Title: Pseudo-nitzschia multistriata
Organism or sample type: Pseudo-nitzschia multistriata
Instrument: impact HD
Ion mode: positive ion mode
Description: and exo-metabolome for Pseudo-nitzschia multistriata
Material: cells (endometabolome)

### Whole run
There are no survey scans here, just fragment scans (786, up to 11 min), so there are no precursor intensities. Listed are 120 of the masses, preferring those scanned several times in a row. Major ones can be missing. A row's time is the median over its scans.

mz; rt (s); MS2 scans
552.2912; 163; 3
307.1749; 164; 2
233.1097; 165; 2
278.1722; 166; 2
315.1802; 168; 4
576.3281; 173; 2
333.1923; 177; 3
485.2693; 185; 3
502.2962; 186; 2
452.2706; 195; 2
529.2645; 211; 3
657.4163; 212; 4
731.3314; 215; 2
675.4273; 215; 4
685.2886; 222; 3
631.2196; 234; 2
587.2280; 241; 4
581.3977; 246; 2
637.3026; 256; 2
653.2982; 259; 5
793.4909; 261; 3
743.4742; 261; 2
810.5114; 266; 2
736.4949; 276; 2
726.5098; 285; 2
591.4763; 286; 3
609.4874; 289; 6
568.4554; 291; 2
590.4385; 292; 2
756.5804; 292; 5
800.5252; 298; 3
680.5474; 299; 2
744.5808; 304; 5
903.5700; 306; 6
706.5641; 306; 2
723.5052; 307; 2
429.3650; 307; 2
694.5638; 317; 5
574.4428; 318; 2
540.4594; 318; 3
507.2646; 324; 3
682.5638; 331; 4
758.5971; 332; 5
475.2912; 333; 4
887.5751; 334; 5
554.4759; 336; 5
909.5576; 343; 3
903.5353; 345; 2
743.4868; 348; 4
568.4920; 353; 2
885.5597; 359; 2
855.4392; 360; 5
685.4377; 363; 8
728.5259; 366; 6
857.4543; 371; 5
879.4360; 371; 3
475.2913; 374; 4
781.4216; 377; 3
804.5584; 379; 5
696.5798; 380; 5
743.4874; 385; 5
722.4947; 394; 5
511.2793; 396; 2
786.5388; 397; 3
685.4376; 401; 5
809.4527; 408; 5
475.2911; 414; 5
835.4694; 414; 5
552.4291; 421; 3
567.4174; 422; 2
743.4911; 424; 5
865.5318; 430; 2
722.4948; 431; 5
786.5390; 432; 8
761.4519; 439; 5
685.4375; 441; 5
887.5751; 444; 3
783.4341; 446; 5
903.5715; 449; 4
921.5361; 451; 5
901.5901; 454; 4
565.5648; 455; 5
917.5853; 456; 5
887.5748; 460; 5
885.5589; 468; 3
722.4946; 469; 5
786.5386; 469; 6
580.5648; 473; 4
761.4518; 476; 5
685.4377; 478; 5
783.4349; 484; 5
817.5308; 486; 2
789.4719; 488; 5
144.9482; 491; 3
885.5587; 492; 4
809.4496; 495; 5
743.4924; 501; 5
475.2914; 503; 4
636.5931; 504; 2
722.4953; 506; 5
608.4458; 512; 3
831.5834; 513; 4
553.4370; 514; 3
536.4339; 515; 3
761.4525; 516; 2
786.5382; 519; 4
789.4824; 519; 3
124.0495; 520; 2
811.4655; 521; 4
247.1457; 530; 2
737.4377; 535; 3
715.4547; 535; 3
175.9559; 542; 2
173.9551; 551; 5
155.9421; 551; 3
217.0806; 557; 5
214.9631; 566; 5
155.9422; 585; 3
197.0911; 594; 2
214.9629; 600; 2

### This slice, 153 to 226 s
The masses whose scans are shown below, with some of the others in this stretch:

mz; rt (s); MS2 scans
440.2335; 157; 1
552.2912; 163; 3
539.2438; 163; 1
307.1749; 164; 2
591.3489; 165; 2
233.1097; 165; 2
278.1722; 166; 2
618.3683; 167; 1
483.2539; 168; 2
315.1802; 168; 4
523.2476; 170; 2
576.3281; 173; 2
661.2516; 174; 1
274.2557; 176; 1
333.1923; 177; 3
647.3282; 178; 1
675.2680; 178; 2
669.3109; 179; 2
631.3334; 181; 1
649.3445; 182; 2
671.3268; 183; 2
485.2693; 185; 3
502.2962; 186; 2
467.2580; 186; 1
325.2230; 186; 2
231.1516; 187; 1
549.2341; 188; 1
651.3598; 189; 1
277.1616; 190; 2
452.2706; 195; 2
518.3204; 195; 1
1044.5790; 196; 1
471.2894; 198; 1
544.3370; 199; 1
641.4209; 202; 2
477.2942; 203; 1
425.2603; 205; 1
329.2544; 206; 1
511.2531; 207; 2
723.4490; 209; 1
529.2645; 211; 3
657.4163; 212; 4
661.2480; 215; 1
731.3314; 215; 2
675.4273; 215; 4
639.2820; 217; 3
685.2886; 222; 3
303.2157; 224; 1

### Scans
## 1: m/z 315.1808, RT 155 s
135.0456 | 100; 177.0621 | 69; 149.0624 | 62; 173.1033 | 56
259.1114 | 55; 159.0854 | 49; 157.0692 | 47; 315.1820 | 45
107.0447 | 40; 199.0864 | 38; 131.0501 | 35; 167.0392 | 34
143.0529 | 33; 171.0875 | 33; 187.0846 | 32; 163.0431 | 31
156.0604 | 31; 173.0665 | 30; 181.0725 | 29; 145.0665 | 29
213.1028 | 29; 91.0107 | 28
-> Low-mass fragments fit 173.1033 C6H13N4O2+, 171.0875 C6H11N4O2+. No formula scored well. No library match.

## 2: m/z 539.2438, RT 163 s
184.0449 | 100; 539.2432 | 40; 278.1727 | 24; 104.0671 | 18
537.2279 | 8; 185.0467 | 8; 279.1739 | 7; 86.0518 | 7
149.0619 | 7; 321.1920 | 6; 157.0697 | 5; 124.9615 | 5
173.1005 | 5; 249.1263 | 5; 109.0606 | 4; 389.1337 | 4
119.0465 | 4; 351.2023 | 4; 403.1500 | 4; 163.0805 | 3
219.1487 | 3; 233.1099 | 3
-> Best ion formula, uncertain: C26H39N2O8S+. Estimated probability 0.58.
Peak formulas, by exact mass:
  109.0606 = C2H9N2O3+
  184.0449 = C4H10NO7+
  249.1263 = C10H21N2O3S+
  389.1337 = C19H21N2O7+
  539.2432 = precursor

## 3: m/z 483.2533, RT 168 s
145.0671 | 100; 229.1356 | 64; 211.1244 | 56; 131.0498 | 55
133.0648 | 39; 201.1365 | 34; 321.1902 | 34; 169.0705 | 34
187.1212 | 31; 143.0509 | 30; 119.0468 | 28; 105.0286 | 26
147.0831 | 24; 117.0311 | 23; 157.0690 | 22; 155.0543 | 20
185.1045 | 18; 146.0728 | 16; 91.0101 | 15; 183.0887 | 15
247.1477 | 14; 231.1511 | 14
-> No formula scored well. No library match.

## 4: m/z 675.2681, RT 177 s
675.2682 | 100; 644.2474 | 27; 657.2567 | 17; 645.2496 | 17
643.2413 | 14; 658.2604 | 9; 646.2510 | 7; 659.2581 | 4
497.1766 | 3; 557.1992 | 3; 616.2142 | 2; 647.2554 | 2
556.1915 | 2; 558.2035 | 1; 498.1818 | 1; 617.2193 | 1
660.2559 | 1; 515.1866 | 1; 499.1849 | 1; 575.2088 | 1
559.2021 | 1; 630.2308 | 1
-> Precursor loses H2O to 657.2567, CH4O to 643.2413. No formula scored well. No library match.

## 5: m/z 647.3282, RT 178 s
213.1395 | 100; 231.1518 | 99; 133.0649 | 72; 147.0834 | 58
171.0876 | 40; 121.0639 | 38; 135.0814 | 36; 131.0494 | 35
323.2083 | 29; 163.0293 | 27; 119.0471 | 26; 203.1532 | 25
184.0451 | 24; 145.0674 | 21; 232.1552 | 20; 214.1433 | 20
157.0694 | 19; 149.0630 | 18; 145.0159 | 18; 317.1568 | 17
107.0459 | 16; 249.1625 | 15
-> Best ion formula, uncertain: C31H51O14+. Another ion of the same compound would help confirm this. Much of the strong signal is not assigned to this ion.

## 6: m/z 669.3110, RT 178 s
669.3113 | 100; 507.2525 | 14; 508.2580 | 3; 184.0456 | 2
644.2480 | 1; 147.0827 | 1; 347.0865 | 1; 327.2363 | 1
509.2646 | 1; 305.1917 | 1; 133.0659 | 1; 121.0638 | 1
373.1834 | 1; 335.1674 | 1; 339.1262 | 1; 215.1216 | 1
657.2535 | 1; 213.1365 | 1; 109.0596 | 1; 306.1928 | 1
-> Best ion formula, uncertain: C31H50NaO14+. This scan alone may not settle the call.

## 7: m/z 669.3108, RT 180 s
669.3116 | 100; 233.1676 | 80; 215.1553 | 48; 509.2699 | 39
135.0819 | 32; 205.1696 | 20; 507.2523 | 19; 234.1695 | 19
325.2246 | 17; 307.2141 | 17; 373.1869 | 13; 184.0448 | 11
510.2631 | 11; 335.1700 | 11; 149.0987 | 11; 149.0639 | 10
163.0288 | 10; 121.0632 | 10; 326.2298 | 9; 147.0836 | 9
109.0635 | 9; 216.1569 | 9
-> Best ion formula, uncertain: C31H50NaO14+. This scan alone may not settle the call.

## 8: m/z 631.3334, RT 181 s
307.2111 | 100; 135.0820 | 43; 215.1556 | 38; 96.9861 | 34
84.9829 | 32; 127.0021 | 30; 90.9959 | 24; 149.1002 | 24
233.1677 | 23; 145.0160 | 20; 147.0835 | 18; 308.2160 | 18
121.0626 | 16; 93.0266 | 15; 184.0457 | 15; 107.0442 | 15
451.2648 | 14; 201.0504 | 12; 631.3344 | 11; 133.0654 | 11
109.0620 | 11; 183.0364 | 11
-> Low-mass fragments fit 127.0021 C5H3O4+. No formula scored well. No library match.

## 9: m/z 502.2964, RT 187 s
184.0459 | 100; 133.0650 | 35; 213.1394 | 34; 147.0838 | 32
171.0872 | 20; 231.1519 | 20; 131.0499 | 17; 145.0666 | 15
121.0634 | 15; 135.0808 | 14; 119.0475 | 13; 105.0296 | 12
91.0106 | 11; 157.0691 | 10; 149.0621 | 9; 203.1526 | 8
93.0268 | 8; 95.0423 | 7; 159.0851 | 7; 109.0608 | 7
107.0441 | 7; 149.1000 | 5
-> Low-mass fragments fit 171.0872 C6H11N4O2+, 135.0808 C9H11O+. No formula scored well. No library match.

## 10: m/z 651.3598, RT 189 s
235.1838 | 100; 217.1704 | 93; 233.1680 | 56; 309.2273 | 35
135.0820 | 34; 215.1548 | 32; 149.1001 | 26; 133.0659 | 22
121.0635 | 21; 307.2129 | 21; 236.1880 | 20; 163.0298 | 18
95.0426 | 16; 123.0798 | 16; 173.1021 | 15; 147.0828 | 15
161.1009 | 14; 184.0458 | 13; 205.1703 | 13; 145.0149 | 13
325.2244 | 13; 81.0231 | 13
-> No formula scored well. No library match.

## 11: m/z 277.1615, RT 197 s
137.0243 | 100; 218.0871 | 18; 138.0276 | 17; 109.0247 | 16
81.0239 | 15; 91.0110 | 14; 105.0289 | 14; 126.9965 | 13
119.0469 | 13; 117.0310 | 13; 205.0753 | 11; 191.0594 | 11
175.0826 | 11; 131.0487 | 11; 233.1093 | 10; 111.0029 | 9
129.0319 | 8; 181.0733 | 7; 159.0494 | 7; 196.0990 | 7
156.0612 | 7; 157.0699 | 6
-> Precursor loses C3H9N to 218.0871. Low-mass fragments fit 131.0487 C9H7O+. No formula scored well. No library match.

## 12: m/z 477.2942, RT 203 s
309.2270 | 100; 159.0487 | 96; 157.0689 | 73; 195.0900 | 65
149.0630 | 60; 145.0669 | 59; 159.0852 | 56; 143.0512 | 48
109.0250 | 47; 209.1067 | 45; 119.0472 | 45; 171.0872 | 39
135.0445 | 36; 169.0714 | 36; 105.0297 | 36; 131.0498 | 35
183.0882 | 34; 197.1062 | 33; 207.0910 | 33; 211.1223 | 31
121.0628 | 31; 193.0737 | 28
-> Low-mass fragments fit 171.0872 C6H11N4O2+. No formula scored well. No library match.

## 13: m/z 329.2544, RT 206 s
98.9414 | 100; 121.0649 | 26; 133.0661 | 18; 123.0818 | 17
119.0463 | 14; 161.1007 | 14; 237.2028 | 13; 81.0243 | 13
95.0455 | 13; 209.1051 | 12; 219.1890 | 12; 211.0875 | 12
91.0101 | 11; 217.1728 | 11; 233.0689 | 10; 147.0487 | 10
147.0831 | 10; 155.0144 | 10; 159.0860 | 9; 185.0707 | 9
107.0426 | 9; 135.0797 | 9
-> Low-mass fragments fit 121.0649 C8H9O+. No formula scored well. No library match.

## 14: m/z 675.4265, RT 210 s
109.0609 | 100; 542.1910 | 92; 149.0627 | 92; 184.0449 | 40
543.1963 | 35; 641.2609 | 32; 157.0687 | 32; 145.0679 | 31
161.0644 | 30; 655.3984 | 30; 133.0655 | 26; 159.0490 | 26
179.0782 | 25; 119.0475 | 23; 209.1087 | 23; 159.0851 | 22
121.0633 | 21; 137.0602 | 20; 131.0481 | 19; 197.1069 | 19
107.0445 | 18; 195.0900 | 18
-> Low-mass fragments fit 137.0602 C8H9O2+. No formula scored well. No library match.

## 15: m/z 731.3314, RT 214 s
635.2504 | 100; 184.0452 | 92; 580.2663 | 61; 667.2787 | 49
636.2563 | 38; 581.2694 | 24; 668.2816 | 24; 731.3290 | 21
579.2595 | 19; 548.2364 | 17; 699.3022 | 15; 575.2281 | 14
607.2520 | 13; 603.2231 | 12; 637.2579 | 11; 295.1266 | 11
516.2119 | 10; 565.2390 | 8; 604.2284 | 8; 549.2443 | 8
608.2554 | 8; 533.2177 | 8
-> Precursor loses CH4O to 699.3022. Formula candidates: C42H48N2NaO8+ 0.13. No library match.

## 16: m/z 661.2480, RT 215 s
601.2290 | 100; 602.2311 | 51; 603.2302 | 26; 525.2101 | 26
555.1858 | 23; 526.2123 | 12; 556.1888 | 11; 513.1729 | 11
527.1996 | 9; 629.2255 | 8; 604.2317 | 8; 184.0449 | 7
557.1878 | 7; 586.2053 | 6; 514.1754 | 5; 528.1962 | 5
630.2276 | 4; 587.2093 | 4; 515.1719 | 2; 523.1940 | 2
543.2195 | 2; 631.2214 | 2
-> Best ion formula, uncertain: C31H42NaO14+. This scan alone may not settle the call. Estimated probability 0.79.
Peak formulas, by exact mass:
  513.1729 = C25H30NaO10+
  555.1858 = C29H31O11+
  587.2093 = C28H36NaO12+ loss of C3H6O2
  601.2290 = C31H37O12+

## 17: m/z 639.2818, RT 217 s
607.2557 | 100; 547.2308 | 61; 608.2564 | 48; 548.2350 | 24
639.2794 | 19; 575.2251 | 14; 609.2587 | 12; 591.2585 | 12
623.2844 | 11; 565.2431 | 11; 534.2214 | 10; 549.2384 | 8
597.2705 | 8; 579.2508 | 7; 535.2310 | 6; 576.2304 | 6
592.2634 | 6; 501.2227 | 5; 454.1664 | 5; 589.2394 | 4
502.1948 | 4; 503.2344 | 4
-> C36H39N4O7+; most likely C36H38N4O7 as [M+H]+. No structure assigned. Estimated probability 0.75.
Ranked candidates for C36H38N4O7 [M+H]+:
  C=CC1=C(C)C(C=C2N=C(C3=c4[nH]c(=Cc5[nH]c(C=O)c(C)c5CC)c(C)c4C(=O)C3C(=O)OC)C(CCC(=O)OC)C2C)=NC1=O 0.19
  C=Cc1c2[nH]c(c1CO)C=C1NC(=C3c4[nH]c(c(C)c4C(=O)C3C(=O)OC)C=c3[nH]c(c(C=O)c3CC)=C2)C(CCC(=O)OC)C1C 0.07
  C=Cc1c2[nH]c(c1C)C=C1NC(=C3c4[nH]c(c(CO)c4C(=O)C3C(=O)OC)C=c3[nH]c(c(C=O)c3CC)=C2)C(CCC(=O)OC)C1C 0.05
  other 0.69
Peak formulas, by exact mass:
  454.1664 = C28H24NO5+
  503.2344 = C33H31N2O3+
  547.2308 = C30H33N3O7+•
  565.2431 = C33H33N4O5+ loss of C3H6O2
  579.2508 = C35H35N2O6+ loss of CH4N2O
  591.2585 = C35H35N4O5+ loss of CH4O2
  597.2705 = C34H37N4O6+ loss of C2H2O
  607.2557 = C35H35N4O6+ loss of CH4O
  639.2794 = precursor

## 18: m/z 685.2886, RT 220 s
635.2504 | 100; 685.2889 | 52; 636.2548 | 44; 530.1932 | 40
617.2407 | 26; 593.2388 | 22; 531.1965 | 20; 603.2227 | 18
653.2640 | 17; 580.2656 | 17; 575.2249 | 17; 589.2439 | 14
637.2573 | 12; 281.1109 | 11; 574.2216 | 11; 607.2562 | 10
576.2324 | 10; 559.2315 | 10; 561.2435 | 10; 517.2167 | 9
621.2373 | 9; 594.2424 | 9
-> C37H41N4O9+; most likely C37H40N4O9 as [M+H]+. No structure assigned. Estimated probability 0.77. Likely class: Tetrapyrroles and derivatives.
Peak formulas, by exact mass:
  517.2167 = C26H33N2O9+
  530.1932 = C29H28N3O7+
  559.2315 = C33H35O8+
  574.2216 = C36H32NO6+
  575.2249 = C31H33N3O8+•
  576.2324 = C31H34N3O8+
  580.2656 = C31H38N3O8+
  593.2388 = C34H33N4O6+ loss of C3H8O3
  603.2227 = C35H31N4O6+
  607.2562 = C35H35N4O6+ loss of C2H6O3
  617.2407 = C36H33N4O6+
  635.2504 = C36H35N4O7+
  685.2889 = precursor

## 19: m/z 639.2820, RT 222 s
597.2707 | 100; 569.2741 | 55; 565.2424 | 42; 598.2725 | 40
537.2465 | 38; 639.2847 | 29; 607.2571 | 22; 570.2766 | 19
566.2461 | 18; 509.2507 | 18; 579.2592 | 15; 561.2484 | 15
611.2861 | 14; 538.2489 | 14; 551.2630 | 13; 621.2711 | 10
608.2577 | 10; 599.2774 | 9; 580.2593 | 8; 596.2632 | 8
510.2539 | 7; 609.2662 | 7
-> C36H39N4O7+; most likely C36H38N4O7 as [M+H]+. No structure assigned. Estimated probability 0.72. Likely class: Tetrapyrroles and derivatives. This scan alone may not settle the call.
Ranked candidates for C36H38N4O7 [M+H]+:
  C=CC1=C(C)C(C=C2N=C(C3=c4[nH]c(=Cc5[nH]c(C=O)c(C)c5CC)c(C)c4C(=O)C3C(=O)OC)C(CCC(=O)OC)C2C)=NC1=O 0.14
  C=Cc1c2[nH]c(c1CO)C=C1NC(=C3c4[nH]c(c(C)c4C(=O)C3C(=O)OC)C=c3[nH]c(c(C=O)c3CC)=C2)C(CCC(=O)OC)C1C 0.05
  C=Cc1c2[nH]c(c1C)C=C1NC(=C3c4[nH]c(c(CO)c4C(=O)C3C(=O)OC)C=c3[nH]c(c(C=O)c3CC)=C2)C(CCC(=O)OC)C1C 0.03
  other 0.78
Peak formulas, by exact mass:
  509.2507 = C28H35N3O6+•
  537.2465 = C29H35N3O7+•
  561.2484 = C34H33N4O4+ loss of C2H6O3
  569.2741 = C33H37N4O5+ loss of C3H2O2
  579.2592 = C34H35N4O5+ loss of C2H4O2
  597.2707 = C34H37N4O6+ loss of C2H2O
  607.2571 = C35H35N4O6+ loss of CH4O
  611.2861 = C35H39N4O6+ loss of CO
  621.2711 = C36H37N4O6+ loss of H2O
  639.2847 = precursor

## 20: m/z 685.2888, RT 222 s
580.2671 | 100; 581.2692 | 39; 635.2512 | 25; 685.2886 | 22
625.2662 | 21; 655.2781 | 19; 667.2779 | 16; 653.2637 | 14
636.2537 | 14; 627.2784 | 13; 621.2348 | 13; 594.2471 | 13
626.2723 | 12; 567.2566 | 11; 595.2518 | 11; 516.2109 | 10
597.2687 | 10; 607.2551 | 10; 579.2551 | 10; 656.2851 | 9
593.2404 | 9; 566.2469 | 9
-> C37H41N4O9+; most likely C37H40N4O9 as [M+H]+. No structure assigned.

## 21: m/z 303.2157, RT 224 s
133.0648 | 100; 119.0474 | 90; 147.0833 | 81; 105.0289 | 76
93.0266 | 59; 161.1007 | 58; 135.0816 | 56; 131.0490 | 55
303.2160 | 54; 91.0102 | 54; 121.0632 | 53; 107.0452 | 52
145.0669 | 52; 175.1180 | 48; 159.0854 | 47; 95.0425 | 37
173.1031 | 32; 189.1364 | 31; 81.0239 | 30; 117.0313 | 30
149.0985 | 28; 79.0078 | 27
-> No formula scored well. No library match.

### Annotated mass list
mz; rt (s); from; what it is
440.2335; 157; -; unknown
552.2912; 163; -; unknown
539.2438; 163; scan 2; tentatively C26H39N2O8S+
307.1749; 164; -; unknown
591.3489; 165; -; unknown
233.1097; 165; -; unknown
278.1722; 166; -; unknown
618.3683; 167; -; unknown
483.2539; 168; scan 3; unknown
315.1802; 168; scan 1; unknown
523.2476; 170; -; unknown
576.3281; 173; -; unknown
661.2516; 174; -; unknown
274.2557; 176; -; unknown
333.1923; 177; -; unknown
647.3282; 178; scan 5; tentatively C31H51O14+ (the spectrum may be mixed)
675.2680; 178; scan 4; unknown
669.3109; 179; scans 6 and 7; tentatively C31H50NaO14+
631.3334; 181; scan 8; unknown
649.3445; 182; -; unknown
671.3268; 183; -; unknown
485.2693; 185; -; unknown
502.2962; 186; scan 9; unknown
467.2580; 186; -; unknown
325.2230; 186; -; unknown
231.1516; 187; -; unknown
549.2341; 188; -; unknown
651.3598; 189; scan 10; unknown
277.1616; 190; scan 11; unknown
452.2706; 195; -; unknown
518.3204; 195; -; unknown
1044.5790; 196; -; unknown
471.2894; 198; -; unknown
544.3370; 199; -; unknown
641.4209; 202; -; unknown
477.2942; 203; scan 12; unknown
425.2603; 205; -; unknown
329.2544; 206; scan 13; unknown
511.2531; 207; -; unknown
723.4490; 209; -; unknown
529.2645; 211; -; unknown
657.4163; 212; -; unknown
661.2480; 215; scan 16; tentatively C31H42NaO14+
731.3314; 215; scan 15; unknown
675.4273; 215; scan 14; unknown
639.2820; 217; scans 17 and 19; probably C36H38N4O7 [M+H]+
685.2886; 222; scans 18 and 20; probably C37H40N4O9 [M+H]+
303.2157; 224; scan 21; unknown